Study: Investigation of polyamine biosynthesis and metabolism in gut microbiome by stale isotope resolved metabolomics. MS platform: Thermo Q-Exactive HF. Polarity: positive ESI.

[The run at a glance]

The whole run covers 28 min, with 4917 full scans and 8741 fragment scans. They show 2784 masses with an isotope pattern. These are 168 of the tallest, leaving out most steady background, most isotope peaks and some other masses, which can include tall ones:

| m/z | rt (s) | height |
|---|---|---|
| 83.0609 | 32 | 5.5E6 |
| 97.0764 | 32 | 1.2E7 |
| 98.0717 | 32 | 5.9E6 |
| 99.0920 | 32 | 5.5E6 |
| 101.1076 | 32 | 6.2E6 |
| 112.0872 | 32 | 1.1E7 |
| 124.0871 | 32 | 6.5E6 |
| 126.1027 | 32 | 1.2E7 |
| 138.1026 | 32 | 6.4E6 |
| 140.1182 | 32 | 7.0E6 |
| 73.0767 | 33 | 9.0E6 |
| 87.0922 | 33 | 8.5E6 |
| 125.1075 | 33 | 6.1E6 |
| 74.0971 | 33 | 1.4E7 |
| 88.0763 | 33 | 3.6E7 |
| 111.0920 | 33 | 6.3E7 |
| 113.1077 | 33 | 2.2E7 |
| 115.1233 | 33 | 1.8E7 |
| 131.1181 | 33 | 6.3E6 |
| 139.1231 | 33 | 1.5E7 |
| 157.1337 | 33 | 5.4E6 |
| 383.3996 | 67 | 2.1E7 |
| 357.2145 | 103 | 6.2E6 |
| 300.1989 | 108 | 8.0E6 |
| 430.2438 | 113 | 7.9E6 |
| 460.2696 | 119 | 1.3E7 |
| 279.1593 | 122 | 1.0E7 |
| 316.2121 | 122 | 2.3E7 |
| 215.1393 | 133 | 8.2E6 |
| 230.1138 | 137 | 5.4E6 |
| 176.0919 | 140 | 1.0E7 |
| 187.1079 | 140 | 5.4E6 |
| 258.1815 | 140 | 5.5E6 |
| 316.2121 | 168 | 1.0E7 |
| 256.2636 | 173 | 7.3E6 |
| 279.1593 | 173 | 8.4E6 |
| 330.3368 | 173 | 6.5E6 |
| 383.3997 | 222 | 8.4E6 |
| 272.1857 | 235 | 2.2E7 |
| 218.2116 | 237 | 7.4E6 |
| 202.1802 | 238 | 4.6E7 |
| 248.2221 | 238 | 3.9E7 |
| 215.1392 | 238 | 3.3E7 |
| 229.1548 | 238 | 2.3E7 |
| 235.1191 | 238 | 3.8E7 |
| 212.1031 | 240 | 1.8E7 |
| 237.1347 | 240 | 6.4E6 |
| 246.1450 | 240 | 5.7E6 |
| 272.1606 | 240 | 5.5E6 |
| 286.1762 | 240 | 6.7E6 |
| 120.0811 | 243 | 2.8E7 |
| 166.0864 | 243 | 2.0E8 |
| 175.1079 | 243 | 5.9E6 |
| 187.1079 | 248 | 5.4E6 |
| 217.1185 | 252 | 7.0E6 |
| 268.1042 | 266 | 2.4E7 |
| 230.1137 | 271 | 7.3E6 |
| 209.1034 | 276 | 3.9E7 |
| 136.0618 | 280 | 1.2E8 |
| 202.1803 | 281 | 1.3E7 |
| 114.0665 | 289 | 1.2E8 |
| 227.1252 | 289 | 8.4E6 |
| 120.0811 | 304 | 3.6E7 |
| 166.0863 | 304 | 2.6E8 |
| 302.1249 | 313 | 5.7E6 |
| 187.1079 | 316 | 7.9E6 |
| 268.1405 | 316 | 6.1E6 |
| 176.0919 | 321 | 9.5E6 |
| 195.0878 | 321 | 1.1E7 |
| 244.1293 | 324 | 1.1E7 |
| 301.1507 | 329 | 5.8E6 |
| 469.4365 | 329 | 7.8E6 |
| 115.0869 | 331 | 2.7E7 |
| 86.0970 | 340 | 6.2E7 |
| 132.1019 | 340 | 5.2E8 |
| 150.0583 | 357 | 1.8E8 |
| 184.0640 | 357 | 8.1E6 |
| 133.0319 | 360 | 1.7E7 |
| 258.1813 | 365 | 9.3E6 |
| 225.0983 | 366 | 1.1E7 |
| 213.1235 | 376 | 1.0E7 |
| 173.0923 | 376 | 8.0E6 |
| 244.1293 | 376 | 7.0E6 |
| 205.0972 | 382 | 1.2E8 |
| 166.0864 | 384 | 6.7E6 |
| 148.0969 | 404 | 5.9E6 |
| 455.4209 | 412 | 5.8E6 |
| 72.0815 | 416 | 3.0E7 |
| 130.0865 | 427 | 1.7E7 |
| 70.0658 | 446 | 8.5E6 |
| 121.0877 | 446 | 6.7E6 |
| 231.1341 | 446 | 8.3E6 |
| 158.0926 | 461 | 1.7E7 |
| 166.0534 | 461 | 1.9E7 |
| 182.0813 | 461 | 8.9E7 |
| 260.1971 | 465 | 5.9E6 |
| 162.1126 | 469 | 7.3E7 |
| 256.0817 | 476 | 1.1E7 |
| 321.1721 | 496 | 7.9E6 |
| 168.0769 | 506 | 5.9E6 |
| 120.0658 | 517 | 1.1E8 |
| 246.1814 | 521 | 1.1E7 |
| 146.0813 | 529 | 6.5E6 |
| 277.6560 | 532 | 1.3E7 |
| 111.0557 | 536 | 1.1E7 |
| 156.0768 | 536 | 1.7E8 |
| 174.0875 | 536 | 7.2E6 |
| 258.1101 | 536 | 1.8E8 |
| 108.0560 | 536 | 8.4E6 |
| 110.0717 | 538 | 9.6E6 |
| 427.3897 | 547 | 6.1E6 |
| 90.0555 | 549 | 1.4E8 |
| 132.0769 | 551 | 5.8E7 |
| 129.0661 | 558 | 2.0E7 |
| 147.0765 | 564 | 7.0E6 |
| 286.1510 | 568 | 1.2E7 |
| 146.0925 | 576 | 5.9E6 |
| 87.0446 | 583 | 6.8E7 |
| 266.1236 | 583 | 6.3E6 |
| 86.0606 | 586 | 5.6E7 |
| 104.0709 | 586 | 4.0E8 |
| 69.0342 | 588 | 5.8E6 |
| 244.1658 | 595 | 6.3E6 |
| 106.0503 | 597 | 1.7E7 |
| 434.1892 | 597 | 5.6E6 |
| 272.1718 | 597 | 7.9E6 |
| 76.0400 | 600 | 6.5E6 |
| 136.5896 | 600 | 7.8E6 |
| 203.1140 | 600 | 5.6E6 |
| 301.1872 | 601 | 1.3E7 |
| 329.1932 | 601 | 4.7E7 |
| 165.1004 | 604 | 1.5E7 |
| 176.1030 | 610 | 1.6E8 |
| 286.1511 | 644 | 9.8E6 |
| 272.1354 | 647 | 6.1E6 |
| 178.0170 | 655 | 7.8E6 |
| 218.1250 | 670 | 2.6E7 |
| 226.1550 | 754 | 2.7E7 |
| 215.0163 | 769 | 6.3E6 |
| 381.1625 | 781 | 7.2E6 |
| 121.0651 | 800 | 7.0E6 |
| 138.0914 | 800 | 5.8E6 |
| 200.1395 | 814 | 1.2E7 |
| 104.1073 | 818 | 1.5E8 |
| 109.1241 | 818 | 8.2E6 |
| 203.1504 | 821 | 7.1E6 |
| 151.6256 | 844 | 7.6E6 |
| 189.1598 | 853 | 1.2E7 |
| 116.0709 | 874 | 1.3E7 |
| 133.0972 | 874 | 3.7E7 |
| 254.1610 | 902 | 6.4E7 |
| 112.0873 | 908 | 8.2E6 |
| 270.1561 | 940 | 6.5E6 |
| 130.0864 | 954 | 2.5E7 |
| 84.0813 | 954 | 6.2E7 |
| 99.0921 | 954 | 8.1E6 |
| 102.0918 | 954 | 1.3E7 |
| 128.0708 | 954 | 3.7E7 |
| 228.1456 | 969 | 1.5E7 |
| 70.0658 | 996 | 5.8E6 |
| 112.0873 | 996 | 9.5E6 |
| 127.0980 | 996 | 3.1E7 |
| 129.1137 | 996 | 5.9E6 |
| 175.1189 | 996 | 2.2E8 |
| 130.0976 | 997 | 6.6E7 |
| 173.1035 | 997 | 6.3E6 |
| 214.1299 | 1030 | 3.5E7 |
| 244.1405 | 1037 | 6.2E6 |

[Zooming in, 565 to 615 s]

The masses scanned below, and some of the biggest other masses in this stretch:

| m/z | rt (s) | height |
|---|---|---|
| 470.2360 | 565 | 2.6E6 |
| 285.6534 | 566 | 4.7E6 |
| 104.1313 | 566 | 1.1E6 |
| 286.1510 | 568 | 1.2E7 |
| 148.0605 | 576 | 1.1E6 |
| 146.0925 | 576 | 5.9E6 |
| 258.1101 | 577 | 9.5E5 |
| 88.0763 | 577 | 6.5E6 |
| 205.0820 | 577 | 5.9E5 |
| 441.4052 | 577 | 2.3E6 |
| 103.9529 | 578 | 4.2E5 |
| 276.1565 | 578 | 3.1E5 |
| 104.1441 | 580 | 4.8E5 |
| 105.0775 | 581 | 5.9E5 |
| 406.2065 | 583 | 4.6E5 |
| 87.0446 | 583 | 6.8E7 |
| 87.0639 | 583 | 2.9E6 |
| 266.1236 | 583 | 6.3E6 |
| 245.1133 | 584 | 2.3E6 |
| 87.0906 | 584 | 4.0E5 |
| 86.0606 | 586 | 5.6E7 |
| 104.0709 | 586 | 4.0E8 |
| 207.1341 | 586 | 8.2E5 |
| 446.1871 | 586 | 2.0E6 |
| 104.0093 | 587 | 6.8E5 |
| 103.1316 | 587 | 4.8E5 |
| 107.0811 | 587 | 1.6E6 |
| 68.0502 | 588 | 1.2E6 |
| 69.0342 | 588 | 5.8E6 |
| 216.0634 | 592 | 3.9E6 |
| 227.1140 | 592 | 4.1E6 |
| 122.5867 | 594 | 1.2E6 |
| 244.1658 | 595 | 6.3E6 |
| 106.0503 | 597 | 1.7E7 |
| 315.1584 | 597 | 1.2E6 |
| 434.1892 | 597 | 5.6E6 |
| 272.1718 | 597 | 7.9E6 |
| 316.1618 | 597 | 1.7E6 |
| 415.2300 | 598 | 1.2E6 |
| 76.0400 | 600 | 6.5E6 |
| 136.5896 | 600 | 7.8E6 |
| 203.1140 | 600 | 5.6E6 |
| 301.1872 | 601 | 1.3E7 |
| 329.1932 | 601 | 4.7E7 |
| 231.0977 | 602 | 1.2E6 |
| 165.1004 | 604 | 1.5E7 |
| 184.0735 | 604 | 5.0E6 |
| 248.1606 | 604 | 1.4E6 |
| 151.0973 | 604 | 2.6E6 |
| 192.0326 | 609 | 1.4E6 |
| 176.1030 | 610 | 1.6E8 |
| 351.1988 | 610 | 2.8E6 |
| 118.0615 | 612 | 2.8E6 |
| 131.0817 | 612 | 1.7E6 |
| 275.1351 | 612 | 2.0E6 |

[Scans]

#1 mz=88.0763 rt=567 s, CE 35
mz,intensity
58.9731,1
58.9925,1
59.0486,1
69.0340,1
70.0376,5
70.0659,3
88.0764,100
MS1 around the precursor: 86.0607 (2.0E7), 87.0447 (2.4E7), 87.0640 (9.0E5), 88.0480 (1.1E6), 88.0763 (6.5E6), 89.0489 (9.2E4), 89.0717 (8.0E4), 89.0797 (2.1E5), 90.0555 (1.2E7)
Ion C4H10NO+, likely [M+H]+ of C4H9NO; structure open.

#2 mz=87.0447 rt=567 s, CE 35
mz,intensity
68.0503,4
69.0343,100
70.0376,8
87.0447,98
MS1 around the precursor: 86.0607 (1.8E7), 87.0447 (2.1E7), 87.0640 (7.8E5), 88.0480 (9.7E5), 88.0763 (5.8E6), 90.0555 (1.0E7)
Tentative composition C4H7O2+. Confidence 0.83.
Assigned peaks:
- m/z 69.0343 C4H5O+ loss of H2O
- m/z 87.0447 C4H7O2+ (precursor)

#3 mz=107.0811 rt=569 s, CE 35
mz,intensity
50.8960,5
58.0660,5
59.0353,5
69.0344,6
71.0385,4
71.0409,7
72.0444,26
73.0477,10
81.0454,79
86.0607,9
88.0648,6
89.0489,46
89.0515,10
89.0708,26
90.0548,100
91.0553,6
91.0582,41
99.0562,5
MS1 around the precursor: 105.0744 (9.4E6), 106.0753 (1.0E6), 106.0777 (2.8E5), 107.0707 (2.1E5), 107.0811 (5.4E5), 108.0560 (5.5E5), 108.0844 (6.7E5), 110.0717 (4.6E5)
Losses from the precursor: NH3 to 90.0548, H2O to 89.0708, H2O + NH3 to 72.0444. By mass alone: 90.0548 C3H8NO2+, 89.0708 C3H9N2O+.

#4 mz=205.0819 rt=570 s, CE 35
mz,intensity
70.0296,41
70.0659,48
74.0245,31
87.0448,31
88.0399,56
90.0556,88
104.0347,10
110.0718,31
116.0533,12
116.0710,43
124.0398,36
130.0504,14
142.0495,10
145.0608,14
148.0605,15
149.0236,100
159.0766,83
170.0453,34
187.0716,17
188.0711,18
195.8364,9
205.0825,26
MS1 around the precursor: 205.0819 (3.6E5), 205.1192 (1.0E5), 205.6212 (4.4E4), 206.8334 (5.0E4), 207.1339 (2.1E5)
Ion C7H13N2O5+, likely [M+H]+ of C7H12N2O5; structure open. Confidence 0.98.
Possible structures for C7H12N2O5 [M+H]+ (probability):
- aspartylalanine, CC(NC(=O)C(N)CC(=O)O)C(=O)O, p=11%
- beta-aspartyl-alanine, CC(NC(=O)CC(N)C(=O)O)C(=O)O, p=4%
- not listed, p=85%
Assigned peaks:
- m/z 70.0296 C3H4NO+
- m/z 70.0659 C4H8N+
- m/z 74.0245 C2H4NO2+
- m/z 87.0448 C4H7O2+
- m/z 88.0399 C3H6NO2+
- m/z 90.0556 C3H8NO2+
- m/z 104.0347 C3H6NO3+
- m/z 116.0710 C5H10NO2+ loss of C2H3NO3
- m/z 124.0398 C6H6NO2+
- m/z 130.0504 C5H8NO3+ loss of C2H5NO2
- m/z 142.0495 C6H8NO3+ loss of CH5NO2
- m/z 145.0608 C5H9N2O3+ loss of C2H4O2
- m/z 148.0605 C5H10NO4+ loss of C2H3NO
- m/z 159.0766 C6H11N2O3+ loss of CH2O2
- m/z 170.0453 C7H8NO4+ loss of H2O + NH3
- m/z 187.0716 C7H11N2O4+ loss of H2O
- m/z 205.0825 C7H13N2O5+ (precursor)

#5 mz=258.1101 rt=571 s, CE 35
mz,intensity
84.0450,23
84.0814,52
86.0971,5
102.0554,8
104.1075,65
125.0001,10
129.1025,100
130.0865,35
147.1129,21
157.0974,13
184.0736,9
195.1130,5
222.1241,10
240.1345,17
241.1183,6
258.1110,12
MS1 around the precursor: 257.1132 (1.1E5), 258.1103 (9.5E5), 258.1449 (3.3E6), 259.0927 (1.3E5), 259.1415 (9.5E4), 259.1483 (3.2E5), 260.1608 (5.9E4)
The ion is C8H21NO6P+. Confidence 0.96. The spectrum may be mixed.
Assigned peaks:
- m/z 84.0450 C4H6NO+
- m/z 84.0814 C5H10N+
- m/z 86.0971 C5H12N+
- m/z 102.0554 C4H8NO2+
- m/z 104.1075 C5H14NO+
- m/z 125.0001 C2H6O4P+
- m/z 130.0865 C6H12NO2+
- m/z 184.0736 C5H15NO4P+ loss of C3H6O2
- m/z 258.1110 C8H21NO6P+ (precursor)

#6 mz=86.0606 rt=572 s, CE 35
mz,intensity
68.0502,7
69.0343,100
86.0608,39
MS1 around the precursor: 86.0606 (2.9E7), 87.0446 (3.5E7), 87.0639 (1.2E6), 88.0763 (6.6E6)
Losses from the precursor: NH3 to 69.0343. By mass alone: 69.0343 C4H5O+, 68.0502 C4H6N+.

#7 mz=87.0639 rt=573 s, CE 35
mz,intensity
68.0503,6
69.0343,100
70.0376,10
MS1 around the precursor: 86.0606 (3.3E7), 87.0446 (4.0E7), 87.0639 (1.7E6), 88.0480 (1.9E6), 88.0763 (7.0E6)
No annotation. The spectrum may be mixed.

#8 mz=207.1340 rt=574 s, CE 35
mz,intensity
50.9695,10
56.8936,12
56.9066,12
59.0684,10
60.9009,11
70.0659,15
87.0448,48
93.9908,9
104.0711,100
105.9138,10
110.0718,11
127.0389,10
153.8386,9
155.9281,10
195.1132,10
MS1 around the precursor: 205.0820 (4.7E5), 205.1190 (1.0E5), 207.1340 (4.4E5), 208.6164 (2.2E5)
Tentative composition C8H19N2O4+. Confidence 0.78.
Assigned peaks:
- m/z 70.0659 C4H8N+
- m/z 87.0448 C4H7O2+
- m/z 104.0711 C4H10NO2+

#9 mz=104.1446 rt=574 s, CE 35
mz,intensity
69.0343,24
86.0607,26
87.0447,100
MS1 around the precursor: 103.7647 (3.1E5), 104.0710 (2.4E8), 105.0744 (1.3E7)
No confident match or formula. The spectrum may be mixed.

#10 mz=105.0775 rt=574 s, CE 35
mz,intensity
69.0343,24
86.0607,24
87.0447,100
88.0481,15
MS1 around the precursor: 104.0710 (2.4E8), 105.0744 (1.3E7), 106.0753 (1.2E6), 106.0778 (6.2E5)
No annotation. The spectrum may be mixed.

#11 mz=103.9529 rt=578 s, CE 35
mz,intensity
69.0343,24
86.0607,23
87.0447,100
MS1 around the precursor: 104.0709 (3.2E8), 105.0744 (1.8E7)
Not annotated. The spectrum may be mixed.

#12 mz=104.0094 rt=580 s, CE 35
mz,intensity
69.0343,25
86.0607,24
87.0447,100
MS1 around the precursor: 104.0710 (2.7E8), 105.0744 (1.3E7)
No confident match or formula. The spectrum may be mixed.

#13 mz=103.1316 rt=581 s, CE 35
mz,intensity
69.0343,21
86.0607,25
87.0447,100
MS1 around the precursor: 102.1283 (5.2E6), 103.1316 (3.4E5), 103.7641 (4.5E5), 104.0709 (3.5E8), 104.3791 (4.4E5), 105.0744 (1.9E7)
No confident match or formula. The spectrum may be mixed.

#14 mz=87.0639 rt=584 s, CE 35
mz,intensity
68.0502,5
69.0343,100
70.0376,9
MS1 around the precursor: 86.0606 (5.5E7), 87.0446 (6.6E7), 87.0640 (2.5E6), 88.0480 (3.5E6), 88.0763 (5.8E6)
Unassigned. The spectrum may be mixed.

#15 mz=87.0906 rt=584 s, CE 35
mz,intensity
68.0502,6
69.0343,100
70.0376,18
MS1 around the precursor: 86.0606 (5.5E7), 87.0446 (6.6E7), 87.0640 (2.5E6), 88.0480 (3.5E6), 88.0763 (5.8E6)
No annotation. The spectrum may be mixed.

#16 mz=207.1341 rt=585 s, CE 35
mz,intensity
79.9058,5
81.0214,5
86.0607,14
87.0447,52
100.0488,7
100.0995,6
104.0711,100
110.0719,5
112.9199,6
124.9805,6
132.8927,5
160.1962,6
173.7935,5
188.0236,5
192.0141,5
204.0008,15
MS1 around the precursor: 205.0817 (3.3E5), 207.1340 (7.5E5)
Tentative composition C8H19N2O4+. A better scan would help confirm this. Confidence 0.81.
Assigned peaks:
- m/z 86.0607 C4H8NO+
- m/z 87.0447 C4H7O2+
- m/z 104.0711 C4H10NO2+

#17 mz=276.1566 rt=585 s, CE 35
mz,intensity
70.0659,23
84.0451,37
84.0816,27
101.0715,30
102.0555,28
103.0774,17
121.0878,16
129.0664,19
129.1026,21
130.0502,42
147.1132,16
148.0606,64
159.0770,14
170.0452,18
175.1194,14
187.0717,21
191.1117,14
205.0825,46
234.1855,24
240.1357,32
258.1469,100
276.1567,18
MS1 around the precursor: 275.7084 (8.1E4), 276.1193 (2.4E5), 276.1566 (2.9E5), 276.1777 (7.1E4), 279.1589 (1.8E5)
Tentative composition C11H22N3O5+. Confidence 0.69. The spectrum may be mixed.
Assigned peaks:
- m/z 70.0659 C4H8N+
- m/z 84.0451 C4H6NO+
- m/z 84.0816 C5H10N+
- m/z 101.0715 C4H9N2O+
- m/z 102.0555 C4H8NO2+
- m/z 129.0664 C5H9N2O2+
- m/z 129.1026 C6H13N2O+
- m/z 130.0502 C5H8NO3+
- m/z 147.1132 C6H15N2O2+
- m/z 148.0606 C5H10NO4+
- m/z 159.0770 C6H11N2O3+
- m/z 187.0717 C7H11N2O4+ loss of C4H11NO
- m/z 205.0825 C7H13N2O5+ loss of C4H9N
- m/z 240.1357 C11H18N3O3+ loss of 2 H2O
- m/z 276.1567 C11H22N3O5+ (precursor)

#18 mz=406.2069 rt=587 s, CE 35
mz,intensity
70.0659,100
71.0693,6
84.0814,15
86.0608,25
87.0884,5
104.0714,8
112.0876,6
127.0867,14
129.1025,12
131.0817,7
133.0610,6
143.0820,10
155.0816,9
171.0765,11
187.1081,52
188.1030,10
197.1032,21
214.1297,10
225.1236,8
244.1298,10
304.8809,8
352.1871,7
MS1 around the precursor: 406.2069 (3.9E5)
By mass alone: 171.0765 C7H11N2O3+, 143.0820 C6H11N2O2+, 131.0817 C5H11N2O2+, 129.1025 C6H13N2O+, 127.0867 C6H11N2O+, 112.0876 C5H10N3+, 104.0714 C4H10NO2+, 86.0608 C4H8NO+, 84.0814 C5H10N+, 70.0659 C4H8N+. Commonly read as 84.0814 (lysine or pipecolate immonium), 70.0659 (proline immonium), though other structures fit.

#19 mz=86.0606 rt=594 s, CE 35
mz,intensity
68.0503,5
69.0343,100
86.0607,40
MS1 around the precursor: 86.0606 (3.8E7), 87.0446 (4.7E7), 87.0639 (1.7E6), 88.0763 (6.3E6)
Losses from the precursor: NH3 to 69.0343. By mass alone: 69.0343 C4H5O+.

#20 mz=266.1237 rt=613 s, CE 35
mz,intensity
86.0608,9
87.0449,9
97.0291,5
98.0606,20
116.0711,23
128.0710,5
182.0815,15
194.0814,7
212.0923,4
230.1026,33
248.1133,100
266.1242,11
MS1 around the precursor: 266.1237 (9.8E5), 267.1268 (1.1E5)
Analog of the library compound (O=CC(NCC(O)CO)C(O)C(O)C(O)CO); mass difference +12.0000, +C. That gives C10H19NO7 ([M+H]+). Treat the relationship as a lead only.
Assigned peaks:
- m/z 86.0608 C4H8NO+
- m/z 97.0291 C5H5O2+
- m/z 98.0606 C5H8NO+
- m/z 116.0711 C5H10NO2+
- m/z 128.0710 C6H10NO2+
- m/z 182.0815 C9H12NO3+
- m/z 194.0814 C10H12NO3+
- m/z 212.0923 C10H14NO4+ loss of 3 H2O
- m/z 230.1026 C10H16NO5+ loss of 2 H2O
- m/z 248.1133 C10H18NO6+ loss of H2O
- m/z 266.1242 C10H20NO7+ (precursor)

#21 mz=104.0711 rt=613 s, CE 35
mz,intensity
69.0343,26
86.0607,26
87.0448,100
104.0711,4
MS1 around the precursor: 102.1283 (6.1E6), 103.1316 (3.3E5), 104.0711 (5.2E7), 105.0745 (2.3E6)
This mass peaks at the same time as that of scan 2, and together they fit one molecule, C4H6O2, as [M+H]+ there and [M+NH4]+ here. So this ion is probably C4H10NO2+.
Assigned peaks:
- m/z 69.0343 C4H5O+ loss of H2O + NH3
- m/z 86.0607 C4H8NO+ loss of H2O
- m/z 87.0448 C4H7O2+ loss of NH3
- m/z 104.0711 C4H10NO2+ (precursor)

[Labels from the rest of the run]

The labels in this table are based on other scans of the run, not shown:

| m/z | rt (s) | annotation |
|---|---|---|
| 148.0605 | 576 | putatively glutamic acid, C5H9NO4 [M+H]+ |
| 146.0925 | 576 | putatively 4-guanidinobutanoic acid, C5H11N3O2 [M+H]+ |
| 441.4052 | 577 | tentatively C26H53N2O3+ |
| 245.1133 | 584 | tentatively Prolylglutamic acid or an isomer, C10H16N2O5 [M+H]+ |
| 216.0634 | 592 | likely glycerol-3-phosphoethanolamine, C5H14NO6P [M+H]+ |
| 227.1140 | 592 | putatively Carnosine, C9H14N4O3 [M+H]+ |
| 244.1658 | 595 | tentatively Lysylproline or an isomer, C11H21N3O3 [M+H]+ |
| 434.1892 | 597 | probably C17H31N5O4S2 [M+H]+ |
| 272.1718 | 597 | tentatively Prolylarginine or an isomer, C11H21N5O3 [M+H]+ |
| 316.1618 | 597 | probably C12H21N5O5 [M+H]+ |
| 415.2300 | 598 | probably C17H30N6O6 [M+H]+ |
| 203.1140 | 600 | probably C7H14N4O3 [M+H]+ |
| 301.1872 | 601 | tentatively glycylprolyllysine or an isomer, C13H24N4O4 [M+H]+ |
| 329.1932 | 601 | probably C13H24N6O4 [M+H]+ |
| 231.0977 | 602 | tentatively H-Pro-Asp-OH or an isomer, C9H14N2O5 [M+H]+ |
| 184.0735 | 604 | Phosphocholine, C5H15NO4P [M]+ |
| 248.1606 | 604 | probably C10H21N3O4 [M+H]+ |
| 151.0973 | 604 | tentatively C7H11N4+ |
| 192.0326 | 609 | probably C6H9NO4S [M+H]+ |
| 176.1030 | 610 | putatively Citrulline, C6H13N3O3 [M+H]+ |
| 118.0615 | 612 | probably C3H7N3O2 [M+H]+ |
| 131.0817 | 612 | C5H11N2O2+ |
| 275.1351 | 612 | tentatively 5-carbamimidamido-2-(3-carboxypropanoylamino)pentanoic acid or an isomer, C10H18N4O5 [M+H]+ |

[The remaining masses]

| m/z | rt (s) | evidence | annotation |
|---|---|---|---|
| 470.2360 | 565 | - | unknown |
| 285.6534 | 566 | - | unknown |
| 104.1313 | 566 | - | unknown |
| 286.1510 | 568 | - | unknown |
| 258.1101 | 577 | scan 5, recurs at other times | C8H21NO6P+ (the spectrum may be mixed) (perhaps background, or a peak's tail) |
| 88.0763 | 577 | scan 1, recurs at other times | probably C4H9NO [M+H]+ (perhaps background, or a peak's tail) |
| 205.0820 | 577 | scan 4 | probably C7H12N2O5 [M+H]+ |
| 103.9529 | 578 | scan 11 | unknown |
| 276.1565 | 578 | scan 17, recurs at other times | tentatively C11H22N3O5+ (the spectrum may be mixed) (perhaps background, or a peak's tail) |
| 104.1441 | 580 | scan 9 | unknown |
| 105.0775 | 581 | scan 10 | unknown |
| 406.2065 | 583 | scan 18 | unknown |
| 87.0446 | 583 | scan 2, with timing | probably [M+H-NH3]+ of the molecule that gives 104.0709 (C4H9NO2) |
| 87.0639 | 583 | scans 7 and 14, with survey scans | probably an isotope peak of 86.0606 |
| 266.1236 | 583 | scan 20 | probably C10H19NO7 [M+H]+ |
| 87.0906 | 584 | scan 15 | unknown |
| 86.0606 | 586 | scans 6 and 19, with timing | probably [M+H-H2O]+ of the molecule that gives 104.0709 (C4H9NO2) |
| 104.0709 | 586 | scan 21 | C4H10NO2+, which with 86.0606, 207.1341, 87.0446 and 69.0342 fits [M+H]+ of C4H9NO2 |
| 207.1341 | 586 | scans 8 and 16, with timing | probably [2M+H]+ of the molecule that gives 104.0709 (C4H9NO2) |
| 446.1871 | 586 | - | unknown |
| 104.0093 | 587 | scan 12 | unknown |
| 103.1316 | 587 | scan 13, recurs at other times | unknown (perhaps background, or a peak's tail) |
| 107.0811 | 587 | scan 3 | unknown |
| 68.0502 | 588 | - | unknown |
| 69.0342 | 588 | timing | probably an in-source fragment of the molecule that gives 104.0709 (C4H9NO2) |
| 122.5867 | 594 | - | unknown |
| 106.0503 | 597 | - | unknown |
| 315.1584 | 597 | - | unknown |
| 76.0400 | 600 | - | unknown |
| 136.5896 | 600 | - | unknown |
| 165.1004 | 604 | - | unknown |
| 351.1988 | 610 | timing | probably [2M+H]+ of the molecule that gives 176.1030 (putatively Citrulline) |

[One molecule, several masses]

- At 586 s, 5 masses probably come from one molecule, C4H9NO2: 104.0709 [M+H]+, 86.0606 [M+H-H2O]+, 207.1341 [2M+H]+, 87.0446 [M+H-NH3]+ and 69.0342 fragment.
- At 610 s, 2 masses probably come from one molecule, putatively Citrulline (C6H13N3O3): 176.1030 [M+H]+ and 351.1988 [2M+H]+.